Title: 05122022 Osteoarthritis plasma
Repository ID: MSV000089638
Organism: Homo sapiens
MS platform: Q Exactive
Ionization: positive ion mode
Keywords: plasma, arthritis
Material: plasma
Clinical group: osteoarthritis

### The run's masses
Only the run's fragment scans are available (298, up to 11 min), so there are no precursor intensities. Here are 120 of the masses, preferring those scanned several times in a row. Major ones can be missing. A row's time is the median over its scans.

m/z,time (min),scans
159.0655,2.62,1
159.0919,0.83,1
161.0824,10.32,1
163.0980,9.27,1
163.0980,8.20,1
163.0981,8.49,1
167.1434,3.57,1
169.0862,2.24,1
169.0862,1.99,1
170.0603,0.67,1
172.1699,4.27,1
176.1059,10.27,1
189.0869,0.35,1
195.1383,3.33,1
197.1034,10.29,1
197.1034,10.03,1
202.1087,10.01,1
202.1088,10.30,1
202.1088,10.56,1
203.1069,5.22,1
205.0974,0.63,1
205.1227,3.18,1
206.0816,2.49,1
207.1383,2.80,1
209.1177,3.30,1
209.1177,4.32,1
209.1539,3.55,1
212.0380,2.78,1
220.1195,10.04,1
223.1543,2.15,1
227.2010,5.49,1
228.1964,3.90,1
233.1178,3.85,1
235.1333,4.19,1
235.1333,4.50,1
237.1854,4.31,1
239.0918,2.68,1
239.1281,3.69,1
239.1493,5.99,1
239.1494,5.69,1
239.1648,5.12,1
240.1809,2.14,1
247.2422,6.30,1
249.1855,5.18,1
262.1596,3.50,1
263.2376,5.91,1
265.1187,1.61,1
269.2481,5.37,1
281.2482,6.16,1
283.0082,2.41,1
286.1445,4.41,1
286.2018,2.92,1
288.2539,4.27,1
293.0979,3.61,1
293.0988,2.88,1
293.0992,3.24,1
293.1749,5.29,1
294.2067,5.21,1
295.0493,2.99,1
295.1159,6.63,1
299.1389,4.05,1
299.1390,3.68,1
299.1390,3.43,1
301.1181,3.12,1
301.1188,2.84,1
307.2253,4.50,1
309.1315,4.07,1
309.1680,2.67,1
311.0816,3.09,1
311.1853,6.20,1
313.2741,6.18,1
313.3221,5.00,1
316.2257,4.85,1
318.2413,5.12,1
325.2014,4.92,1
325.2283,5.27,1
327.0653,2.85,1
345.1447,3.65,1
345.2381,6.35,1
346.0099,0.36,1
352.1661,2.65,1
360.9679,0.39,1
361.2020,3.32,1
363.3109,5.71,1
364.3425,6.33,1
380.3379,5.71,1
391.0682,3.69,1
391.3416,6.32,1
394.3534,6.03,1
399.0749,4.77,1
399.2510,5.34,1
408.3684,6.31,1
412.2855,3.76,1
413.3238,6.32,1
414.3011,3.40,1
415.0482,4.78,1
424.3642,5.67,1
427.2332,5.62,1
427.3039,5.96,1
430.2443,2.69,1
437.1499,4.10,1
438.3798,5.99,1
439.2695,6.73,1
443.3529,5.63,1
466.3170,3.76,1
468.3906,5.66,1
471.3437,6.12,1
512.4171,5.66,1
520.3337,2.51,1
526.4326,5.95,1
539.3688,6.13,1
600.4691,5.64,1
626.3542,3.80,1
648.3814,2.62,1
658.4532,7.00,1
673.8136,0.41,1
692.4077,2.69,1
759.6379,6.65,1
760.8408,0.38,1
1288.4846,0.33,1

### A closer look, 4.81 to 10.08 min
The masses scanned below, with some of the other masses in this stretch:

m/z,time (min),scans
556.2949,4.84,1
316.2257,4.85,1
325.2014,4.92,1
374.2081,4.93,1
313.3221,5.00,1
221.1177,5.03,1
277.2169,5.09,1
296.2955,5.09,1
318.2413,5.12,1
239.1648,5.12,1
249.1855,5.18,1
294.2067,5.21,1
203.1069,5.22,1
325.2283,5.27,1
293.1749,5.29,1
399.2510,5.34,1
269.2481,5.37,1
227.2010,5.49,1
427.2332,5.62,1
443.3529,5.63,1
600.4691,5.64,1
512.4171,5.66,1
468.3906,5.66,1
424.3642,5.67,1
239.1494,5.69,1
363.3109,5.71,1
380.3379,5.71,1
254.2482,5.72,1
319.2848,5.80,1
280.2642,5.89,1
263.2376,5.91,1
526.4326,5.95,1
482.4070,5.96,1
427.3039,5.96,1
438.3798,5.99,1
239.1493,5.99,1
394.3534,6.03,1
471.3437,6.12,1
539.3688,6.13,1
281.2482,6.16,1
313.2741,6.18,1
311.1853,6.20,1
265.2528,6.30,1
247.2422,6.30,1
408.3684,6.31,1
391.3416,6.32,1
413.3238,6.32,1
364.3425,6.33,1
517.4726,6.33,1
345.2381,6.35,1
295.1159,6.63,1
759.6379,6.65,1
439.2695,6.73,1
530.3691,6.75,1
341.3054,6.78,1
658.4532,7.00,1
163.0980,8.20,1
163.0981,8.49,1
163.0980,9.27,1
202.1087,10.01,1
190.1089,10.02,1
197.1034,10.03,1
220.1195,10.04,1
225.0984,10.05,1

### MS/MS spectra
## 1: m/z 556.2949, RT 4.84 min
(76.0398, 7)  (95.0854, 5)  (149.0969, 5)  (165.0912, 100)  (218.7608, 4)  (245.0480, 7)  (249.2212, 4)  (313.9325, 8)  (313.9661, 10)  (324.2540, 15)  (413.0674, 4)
Ion C28H46NO8S+, likely [M+H]+ of C28H45NO8S; structure open. Estimated probability 0.70.
Peaks:
- 76.0398 = C2H6NO2+
- 95.0854 = C7H11+
- 149.0969 = C10H13O+
- 165.0912 = C10H13O2+
- 245.0480 = C10H13O5S+
- 249.2212 = C17H29O+
- 324.2540 = C19H34NO3+

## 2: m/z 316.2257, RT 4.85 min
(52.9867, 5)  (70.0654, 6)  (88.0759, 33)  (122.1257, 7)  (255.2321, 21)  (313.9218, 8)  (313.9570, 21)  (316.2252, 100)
Low-mass fragments fit 88.0759 C4H10NO+, 70.0654 C4H8N+.

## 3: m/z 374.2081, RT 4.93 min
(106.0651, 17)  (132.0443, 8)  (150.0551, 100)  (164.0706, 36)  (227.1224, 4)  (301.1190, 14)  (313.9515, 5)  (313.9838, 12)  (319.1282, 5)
Ion C20H28N3O4+, likely [M+NH4]+ of C20H24N2O4; structure open. Estimated probability 0.96. Likely class: Benzene and substituted derivatives.
Peaks:
- 106.0651 = C7H8N+
- 132.0443 = C8H6NO+
- 150.0551 = C8H8NO2+
- 164.0706 = C9H10NO2+
- 301.1190 = C16H17N2O4+
Structure candidates for C20H24N2O4 [M+NH4]+, most likely first:
- COC(=O)Nc1ccc(Cc2ccc(NC(=O)OC(C)(C)C)cc2)cc1 (in silico) 0.10
- CCCCOC(=O)Nc1ccc(Cc2ccc(NC(=O)OC)cc2)cc1 0.05
- other 0.85

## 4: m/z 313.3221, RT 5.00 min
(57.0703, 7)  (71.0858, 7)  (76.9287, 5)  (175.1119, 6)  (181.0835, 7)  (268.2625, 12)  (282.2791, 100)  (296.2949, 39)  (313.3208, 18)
Ion C19H41N2O+, likely [M+H]+ of C19H40N2O; structure open. Estimated probability 0.97.
Peaks:
- 57.0703 = C4H9+
- 71.0858 = C5H11+
- 282.2791 = C18H36NO+
- 296.2949 = C19H38NO+
- 313.3208 = C19H41N2O+ (precursor)

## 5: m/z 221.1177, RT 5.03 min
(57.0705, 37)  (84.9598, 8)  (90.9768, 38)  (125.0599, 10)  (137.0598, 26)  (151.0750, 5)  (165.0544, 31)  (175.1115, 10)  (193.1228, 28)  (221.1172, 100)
The ion is C13H17O3+. Estimated probability 0.99.
Peaks:
- 57.0705 = C4H9+
- 125.0599 = C7H9O2+
- 137.0598 = C8H9O2+
- 151.0750 = C9H11O2+
- 165.0544 = C9H9O3+
- 175.1115 = C12H15O+
- 193.1228 = C12H17O2+
- 221.1172 = C13H17O3+ (precursor)

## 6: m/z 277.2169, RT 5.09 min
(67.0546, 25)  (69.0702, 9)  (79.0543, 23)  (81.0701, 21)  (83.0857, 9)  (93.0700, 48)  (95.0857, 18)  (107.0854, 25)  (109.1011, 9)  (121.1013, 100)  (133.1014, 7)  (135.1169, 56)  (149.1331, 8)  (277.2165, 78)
The ion is C18H29O2+. Estimated probability 1.00. Likely class: Fatty Acyls.
Peaks:
- 67.0546 = C5H7+
- 69.0702 = C5H9+
- 79.0543 = C6H7+
- 81.0701 = C6H9+
- 83.0857 = C6H11+
- 93.0700 = C7H9+
- 95.0857 = C7H11+
- 107.0854 = C8H11+
- 109.1011 = C8H13+
- 121.1013 = C9H13+
- 133.1014 = C10H13+
- 135.1169 = C10H15+
- 149.1331 = C11H17+
- 277.2165 = C18H29O2+ (precursor)

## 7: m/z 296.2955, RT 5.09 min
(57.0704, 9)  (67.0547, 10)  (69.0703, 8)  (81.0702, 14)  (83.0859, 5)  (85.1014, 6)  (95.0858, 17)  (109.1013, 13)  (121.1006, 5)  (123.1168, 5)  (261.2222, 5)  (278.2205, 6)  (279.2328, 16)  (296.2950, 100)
The ion is C19H38NO+. Estimated probability 0.99.
Peaks:
- 57.0704 = C4H9+
- 67.0547 = C5H7+
- 69.0703 = C5H9+
- 81.0702 = C6H9+
- 83.0859 = C6H11+
- 85.1014 = C6H13+
- 95.0858 = C7H11+
- 109.1013 = C8H13+
- 121.1006 = C9H13+
- 123.1168 = C9H15+
- 296.2950 = C19H38NO+ (precursor)

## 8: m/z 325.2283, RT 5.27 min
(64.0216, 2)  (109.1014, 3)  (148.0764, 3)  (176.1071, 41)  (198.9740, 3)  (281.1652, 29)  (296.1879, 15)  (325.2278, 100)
The ion is C21H29N2O+. Estimated probability 1.00. Likely class: Benzene and substituted derivatives.
Peaks:
- 109.1014 = C8H13+
- 148.0764 = C9H10NO+
- 176.1071 = C11H14NO+
- 281.1652 = C18H21N2O+
- 296.1879 = C19H24N2O+•
- 325.2278 = C21H29N2O+ (precursor)

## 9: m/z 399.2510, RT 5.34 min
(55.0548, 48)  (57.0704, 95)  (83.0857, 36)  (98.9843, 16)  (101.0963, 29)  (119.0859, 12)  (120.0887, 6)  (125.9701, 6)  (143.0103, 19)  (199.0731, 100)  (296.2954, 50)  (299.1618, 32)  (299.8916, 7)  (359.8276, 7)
The ion is C18H40O7P+. Estimated probability 1.00.
Peaks:
- 55.0548 = C4H7+
- 57.0704 = C4H9+
- 83.0857 = C6H11+
- 98.9843 = H4O4P+
- 101.0963 = C6H13O+
- 119.0859 = C9H11+
- 143.0103 = C2H8O5P+
- 199.0731 = C6H16O5P+
- 299.1618 = C12H28O6P+

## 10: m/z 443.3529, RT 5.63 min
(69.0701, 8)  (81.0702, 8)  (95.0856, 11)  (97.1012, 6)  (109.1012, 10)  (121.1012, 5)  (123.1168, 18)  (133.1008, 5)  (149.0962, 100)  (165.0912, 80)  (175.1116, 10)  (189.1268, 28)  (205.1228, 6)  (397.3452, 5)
The ion is C29H47O3+. Estimated probability 0.99.
Peaks:
- 69.0701 = C5H9+
- 81.0702 = C6H9+
- 95.0856 = C7H11+
- 97.1012 = C7H13+
- 109.1012 = C8H13+
- 121.1012 = C9H13+
- 123.1168 = C9H15+
- 133.1008 = C10H13+
- 149.0962 = C10H13O+
- 165.0912 = C10H13O2+
- 175.1116 = C12H15O+
- 189.1268 = C13H17O+
- 205.1228 = C13H17O2+

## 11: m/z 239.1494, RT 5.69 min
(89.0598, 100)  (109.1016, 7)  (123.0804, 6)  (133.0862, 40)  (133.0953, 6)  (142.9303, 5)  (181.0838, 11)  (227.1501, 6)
The ion is C10H23O6+. Estimated probability 0.99. Likely class: Organooxygen compounds. May be an in-source fragment.
Peaks:
- 89.0598 = C4H9O2+
- 109.1016 = C8H13+
- 123.0804 = C8H11O+
- 133.0862 = C6H13O3+

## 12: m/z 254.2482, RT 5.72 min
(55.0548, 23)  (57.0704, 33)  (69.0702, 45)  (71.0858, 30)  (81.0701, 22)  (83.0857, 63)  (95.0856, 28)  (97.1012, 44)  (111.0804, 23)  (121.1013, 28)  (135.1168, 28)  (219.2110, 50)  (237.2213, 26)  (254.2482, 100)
Ion C16H32NO+, likely [M+H]+ of C16H31NO; structure open. Estimated probability 0.75.
Peaks:
- 55.0548 = C4H7+
- 57.0704 = C4H9+
- 69.0702 = C5H9+
- 71.0858 = C5H11+
- 81.0701 = C6H9+
- 83.0857 = C6H11+
- 95.0856 = C7H11+
- 97.1012 = C7H13+
- 111.0804 = C7H11O+
- 121.1013 = C9H13+
- 135.1168 = C10H15+
- 219.2110 = C16H27+
- 237.2213 = C16H29O+
- 254.2482 = C16H32NO+ (precursor)

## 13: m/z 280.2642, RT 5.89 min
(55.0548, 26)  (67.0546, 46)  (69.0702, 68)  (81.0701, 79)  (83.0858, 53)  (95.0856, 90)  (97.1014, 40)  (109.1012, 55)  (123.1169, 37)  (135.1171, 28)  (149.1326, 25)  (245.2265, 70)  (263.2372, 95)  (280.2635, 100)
Tentatively the lipid FA 18:2 amide (C18H33NO, [M+H]+). Estimated probability 0.66.
Peaks:
- 55.0548 = C4H7+
- 67.0546 = C5H7+
- 69.0702 = C5H9+
- 81.0701 = C6H9+
- 83.0858 = C6H11+
- 95.0856 = C7H11+
- 97.1014 = C7H13+
- 109.1012 = C8H13+
- 123.1169 = C9H15+
- 135.1171 = C10H15+
- 149.1326 = C11H17+
- 245.2265 = C18H29+
- 263.2372 = C18H31O+
- 280.2635 = C18H34NO+ (precursor)

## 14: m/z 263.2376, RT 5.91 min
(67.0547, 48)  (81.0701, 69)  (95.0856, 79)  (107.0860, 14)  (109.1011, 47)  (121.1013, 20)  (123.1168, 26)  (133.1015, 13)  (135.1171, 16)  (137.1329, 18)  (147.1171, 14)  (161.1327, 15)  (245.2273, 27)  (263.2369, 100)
Comes out with scan 13, and together they fit one molecule, C18H33NO, as [M+H]+ there and [M+H-NH3]+ here. So this ion is probably C18H31O+.
Peaks:
- 67.0547 = C5H7+
- 81.0701 = C6H9+
- 95.0856 = C7H11+
- 107.0860 = C8H11+
- 109.1011 = C8H13+
- 121.1013 = C9H13+
- 123.1168 = C9H15+
- 133.1015 = C10H13+
- 135.1171 = C10H15+
- 137.1329 = C10H17+
- 147.1171 = C11H15+
- 161.1327 = C12H17+
- 245.2273 = C18H29+
- 263.2369 = C18H31O+ (precursor)

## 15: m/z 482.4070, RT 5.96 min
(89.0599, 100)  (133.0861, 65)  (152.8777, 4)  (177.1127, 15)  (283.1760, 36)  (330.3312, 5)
Ion C25H56NO7+, likely [M+NH4]+ of C25H52O7; structure open. Estimated probability 0.93. Likely class: Organooxygen compounds.
Peaks:
- 283.1760 = C12H27O7+
Structure candidates for C25H52O7 [M+NH4]+, most likely first:
- CCCCCCCCCCCCCOCCOCCOCCOCCOCCOCCO 0.28
- CCCCCCCCCCCC(C)OCCOCCOCCOCCOCCOCCO (in silico) 0.06
- other 0.66

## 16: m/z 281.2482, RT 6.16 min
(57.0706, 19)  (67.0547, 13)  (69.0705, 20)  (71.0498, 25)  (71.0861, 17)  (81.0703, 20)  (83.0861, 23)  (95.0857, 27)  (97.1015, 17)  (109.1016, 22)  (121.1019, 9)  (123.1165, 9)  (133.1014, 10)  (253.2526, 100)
The ion is C18H33O2+. Estimated probability 1.00.
Peaks:
- 57.0706 = C4H9+
- 67.0547 = C5H7+
- 69.0705 = C5H9+
- 71.0498 = C4H7O+
- 71.0861 = C5H11+
- 81.0703 = C6H9+
- 83.0861 = C6H11+
- 95.0857 = C7H11+
- 97.1015 = C7H13+
- 109.1016 = C8H13+
- 121.1019 = C9H13+
- 123.1165 = C9H15+
- 133.1014 = C10H13+
- 253.2526 = C17H33O+
Structure candidates for C18H34O3 [M+H-H2O]+, most likely first:
- 5-Ketostearic acid, CCCCCCCCCCCCCC(=O)CCCC(=O)O 0.49
- 6-[(1S)-1-hydroxytridecyl]oxan-2-one, CCCCCCCCCCCCC(O)C1CCCC(=O)O1 0.03
- other 0.48

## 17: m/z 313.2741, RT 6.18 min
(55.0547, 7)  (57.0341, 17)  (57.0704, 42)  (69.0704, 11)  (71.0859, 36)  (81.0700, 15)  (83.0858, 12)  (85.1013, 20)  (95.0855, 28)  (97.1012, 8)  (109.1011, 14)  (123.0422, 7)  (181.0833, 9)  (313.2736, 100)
The ion is C19H37O3+. Estimated probability 1.00.
Peaks:
- 55.0547 = C4H7+
- 57.0341 = C3H5O+
- 57.0704 = C4H9+
- 69.0704 = C5H9+
- 71.0859 = C5H11+
- 81.0700 = C6H9+
- 83.0858 = C6H11+
- 85.1013 = C6H13+
- 95.0855 = C7H11+
- 97.1012 = C7H13+
- 109.1011 = C8H13+
- 313.2736 = C19H37O3+ (precursor)

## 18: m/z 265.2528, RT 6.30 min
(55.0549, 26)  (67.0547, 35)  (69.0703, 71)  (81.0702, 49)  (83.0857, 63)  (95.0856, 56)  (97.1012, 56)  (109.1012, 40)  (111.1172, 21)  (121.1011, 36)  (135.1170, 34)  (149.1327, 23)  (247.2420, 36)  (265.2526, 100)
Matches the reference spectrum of FA 18:1: C18H34O2, ion [M+H-H2O]+.
Peaks:
- 55.0549 = C4H7+
- 67.0547 = C5H7+
- 69.0703 = C5H9+
- 81.0702 = C6H9+
- 83.0857 = C6H11+
- 95.0856 = C7H11+
- 97.1012 = C7H13+
- 109.1012 = C8H13+
- 111.1172 = C8H15+
- 121.1011 = C9H13+
- 135.1170 = C10H15+
- 149.1327 = C11H17+
- 247.2420 = C18H31+
- 265.2526 = C18H33O+ (precursor)

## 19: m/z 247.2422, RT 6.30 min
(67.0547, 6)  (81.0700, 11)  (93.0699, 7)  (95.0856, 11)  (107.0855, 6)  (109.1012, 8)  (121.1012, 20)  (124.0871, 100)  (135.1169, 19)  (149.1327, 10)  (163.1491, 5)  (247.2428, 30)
Comes out with scan 18, and together they fit one molecule, C18H34O2, as [M+H-H2O]+ there and [M+H-2H2O]+ here. That would make the ion C18H31+.

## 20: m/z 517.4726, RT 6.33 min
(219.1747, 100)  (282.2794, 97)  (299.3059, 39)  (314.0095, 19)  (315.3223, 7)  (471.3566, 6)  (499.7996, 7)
Candidate ion formulas, none certain: C33H61N2O2+, score 0.36.

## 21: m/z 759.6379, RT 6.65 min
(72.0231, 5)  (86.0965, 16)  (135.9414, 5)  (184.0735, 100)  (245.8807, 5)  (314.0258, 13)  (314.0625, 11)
Level 3: SM 38:1;O2 | C43H87N2O6P | [M+H]+.
Peaks:
- 86.0965 = C5H12N+
- 184.0735 = C5H15NO4P+

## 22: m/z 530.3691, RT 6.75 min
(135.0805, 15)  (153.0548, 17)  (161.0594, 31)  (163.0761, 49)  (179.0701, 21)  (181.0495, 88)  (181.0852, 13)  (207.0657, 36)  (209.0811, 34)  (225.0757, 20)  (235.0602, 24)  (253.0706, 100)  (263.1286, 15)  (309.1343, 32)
Ion C28H52NO8+, likely [M+NH4]+ of C28H48O8; structure open. Estimated probability 0.87.
Peaks:
- 135.0805 = C9H11O+
- 153.0548 = C8H9O3+
- 161.0594 = C10H9O2+
- 163.0761 = C10H11O2+
- 179.0701 = C10H11O3+
- 181.0495 = C9H9O4+
- 181.0852 = C10H13O3+
- 207.0657 = C11H11O4+
- 209.0811 = C11H13O4+
- 225.0757 = C11H13O5+
- 235.0602 = C12H11O5+
- 253.0706 = C12H13O6+
- 263.1286 = C15H19O4+

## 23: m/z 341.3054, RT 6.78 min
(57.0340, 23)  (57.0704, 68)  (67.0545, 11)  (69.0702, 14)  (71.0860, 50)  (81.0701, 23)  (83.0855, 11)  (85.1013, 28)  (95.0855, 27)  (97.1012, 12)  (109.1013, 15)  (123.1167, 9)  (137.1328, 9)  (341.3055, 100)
The ion is C21H41O3+. Estimated probability 1.00. Likely class: Glycerolipids.
Peaks:
- 57.0340 = C3H5O+
- 57.0704 = C4H9+
- 67.0545 = C5H7+
- 69.0702 = C5H9+
- 71.0860 = C5H11+
- 81.0701 = C6H9+
- 83.0855 = C6H11+
- 85.1013 = C6H13+
- 95.0855 = C7H11+
- 97.1012 = C7H13+
- 109.1013 = C8H13+
- 123.1167 = C9H15+
- 137.1328 = C10H17+
- 341.3055 = C21H41O3+ (precursor)

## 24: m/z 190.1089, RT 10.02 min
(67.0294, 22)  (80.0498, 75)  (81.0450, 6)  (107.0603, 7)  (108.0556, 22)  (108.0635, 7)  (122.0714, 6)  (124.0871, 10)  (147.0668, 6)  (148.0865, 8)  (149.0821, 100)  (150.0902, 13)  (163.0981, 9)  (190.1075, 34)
The ion is C9H12N5+. Estimated probability 0.99.
Peaks:
- 67.0294 = C3H3N2+
- 80.0498 = C5H6N+
- 81.0450 = C4H5N2+
- 107.0603 = C6H7N2+
- 108.0556 = C5H6N3+
- 122.0714 = C6H8N3+
- 124.0871 = C6H10N3+
- 147.0668 = C7H7N4+
- 148.0865 = C8H10N3+
- 149.0821 = C7H9N4+
- 150.0902 = C7H10N4+•
- 163.0981 = C8H11N4+
- 190.1075 = C9H12N5+ (precursor)

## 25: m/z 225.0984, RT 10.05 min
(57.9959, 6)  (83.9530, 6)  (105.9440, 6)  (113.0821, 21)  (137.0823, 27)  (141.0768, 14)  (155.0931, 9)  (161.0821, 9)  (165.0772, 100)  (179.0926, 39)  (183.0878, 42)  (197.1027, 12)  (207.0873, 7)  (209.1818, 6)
Ion C9H13N4O3+, likely [M+H]+ of C9H12N4O3; structure open. Estimated probability 0.83.
Peaks:
- 113.0821 = C4H9N4+
- 137.0823 = C6H9N4+
- 141.0768 = C5H9N4O+
- 155.0931 = C6H11N4O+
- 161.0821 = C8H9N4+
- 165.0772 = C7H9N4O+
- 179.0926 = C8H11N4O+
- 183.0878 = C7H11N4O2+
- 197.1027 = C8H13N4O2+
- 207.0873 = C9H11N4O2+

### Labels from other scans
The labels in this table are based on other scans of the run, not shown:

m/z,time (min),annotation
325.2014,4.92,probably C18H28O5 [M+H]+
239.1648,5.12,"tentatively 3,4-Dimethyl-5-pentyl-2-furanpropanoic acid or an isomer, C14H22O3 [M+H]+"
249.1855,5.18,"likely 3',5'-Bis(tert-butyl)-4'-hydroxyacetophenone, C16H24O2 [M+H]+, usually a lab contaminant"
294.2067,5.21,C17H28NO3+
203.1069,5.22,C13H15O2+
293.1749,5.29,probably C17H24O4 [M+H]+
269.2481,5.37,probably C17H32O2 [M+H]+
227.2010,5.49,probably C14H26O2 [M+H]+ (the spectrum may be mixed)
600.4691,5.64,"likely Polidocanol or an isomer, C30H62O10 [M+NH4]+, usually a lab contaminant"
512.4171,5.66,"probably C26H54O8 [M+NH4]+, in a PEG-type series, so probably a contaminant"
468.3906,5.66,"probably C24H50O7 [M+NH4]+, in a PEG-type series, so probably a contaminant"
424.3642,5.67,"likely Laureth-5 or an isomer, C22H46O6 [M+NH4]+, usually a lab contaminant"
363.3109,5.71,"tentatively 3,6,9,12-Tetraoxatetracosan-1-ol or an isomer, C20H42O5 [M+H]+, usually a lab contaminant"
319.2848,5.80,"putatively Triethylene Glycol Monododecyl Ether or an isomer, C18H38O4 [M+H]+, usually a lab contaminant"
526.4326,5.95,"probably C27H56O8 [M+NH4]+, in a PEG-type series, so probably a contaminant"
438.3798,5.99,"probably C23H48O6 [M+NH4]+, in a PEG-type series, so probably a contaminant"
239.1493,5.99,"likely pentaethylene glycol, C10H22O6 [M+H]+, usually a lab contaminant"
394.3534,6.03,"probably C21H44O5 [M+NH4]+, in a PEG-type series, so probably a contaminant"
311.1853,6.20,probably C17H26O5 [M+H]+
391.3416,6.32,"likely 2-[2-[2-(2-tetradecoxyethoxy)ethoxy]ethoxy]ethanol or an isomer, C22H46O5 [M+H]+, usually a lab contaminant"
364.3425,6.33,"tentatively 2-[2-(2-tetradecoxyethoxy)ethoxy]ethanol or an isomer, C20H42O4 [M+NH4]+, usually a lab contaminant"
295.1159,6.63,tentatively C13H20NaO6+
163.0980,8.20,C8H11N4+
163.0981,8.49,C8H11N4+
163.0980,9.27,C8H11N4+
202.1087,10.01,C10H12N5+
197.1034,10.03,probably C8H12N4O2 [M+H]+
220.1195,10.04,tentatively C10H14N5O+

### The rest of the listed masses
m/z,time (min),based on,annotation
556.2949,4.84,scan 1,probably C28H45NO8S [M+H]+
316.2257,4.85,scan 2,unlabelled
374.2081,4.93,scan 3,probably C20H24N2O4 [M+NH4]+
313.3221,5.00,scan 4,probably C19H40N2O [M+H]+
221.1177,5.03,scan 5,C13H17O3+
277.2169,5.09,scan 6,C18H29O2+
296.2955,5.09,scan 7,C19H38NO+
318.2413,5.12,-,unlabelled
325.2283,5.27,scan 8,C21H29N2O+
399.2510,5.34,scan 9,C18H40O7P+
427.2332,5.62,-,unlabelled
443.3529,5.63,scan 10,C29H47O3+
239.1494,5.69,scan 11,C10H23O6+
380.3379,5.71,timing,"probably [M+NH4]+ of the molecule that gives 363.3109 (tentatively 3,6,9,12-Tetraoxatetracosan-1-ol or an isomer), usually a lab contaminant"
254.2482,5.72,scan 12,probably C16H31NO [M+H]+
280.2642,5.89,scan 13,"tentatively FA 18:2 amide, C18H33NO [M+H]+"
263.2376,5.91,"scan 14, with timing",probably [M+H-NH3]+ of the molecule that gives 280.2642 (tentatively FA 18:2 amide)
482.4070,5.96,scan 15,"probably C25H52O7 [M+NH4]+, in a PEG-type series, so probably a contaminant"
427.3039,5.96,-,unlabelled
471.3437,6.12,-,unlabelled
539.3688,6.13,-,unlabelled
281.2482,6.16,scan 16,C18H33O2+
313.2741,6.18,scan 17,C19H37O3+
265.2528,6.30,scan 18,"putatively FA 18:1, C18H34O2 [M+H-H2O]+"
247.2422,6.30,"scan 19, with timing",probably [M+H-2H2O]+ of the molecule that gives 265.2528 (putatively FA 18:1)
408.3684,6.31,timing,"probably [M+NH4]+ of the molecule that gives 391.3416 (C22H46O5), usually a lab contaminant"
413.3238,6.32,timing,"probably [M+Na]+ of the molecule that gives 391.3416 (C22H46O5), usually a lab contaminant"
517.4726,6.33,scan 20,unlabelled
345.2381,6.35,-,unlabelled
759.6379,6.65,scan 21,"SM 38:1;O2, C43H87N2O6P [M+H]+"
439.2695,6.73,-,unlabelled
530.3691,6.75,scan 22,probably C28H48O8 [M+NH4]+
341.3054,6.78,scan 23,C21H41O3+
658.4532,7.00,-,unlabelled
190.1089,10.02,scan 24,C9H12N5+
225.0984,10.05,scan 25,probably C9H12N4O3 [M+H]+

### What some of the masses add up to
- At 5.71 min, 2 masses probably come from one molecule, tentatively 3,6,9,12-Tetraoxatetracosan-1-ol or an isomer (C20H42O5), usually a lab contaminant: 363.3109 [M+H]+ and 380.3379 [M+NH4]+.
- At 5.89 min, 2 masses probably come from one molecule, tentatively FA 18:2 amide (C18H33NO): 280.2642 [M+H]+ and 263.2376 [M+H-NH3]+.
- At 6.30 min, 2 masses probably come from one molecule, putatively FA 18:1 (C18H34O2): 265.2528 [M+H-H2O]+ and 247.2422 [M+H-2H2O]+.
- At 6.32 min, 3 masses probably come from one molecule, likely 2-[2-[2-(2-tetradecoxyethoxy)ethoxy]ethoxy]ethanol or an isomer (C22H46O5), usually a lab contaminant: 391.3416 [M+H]+, 413.3238 [M+Na]+ and 408.3684 [M+NH4]+.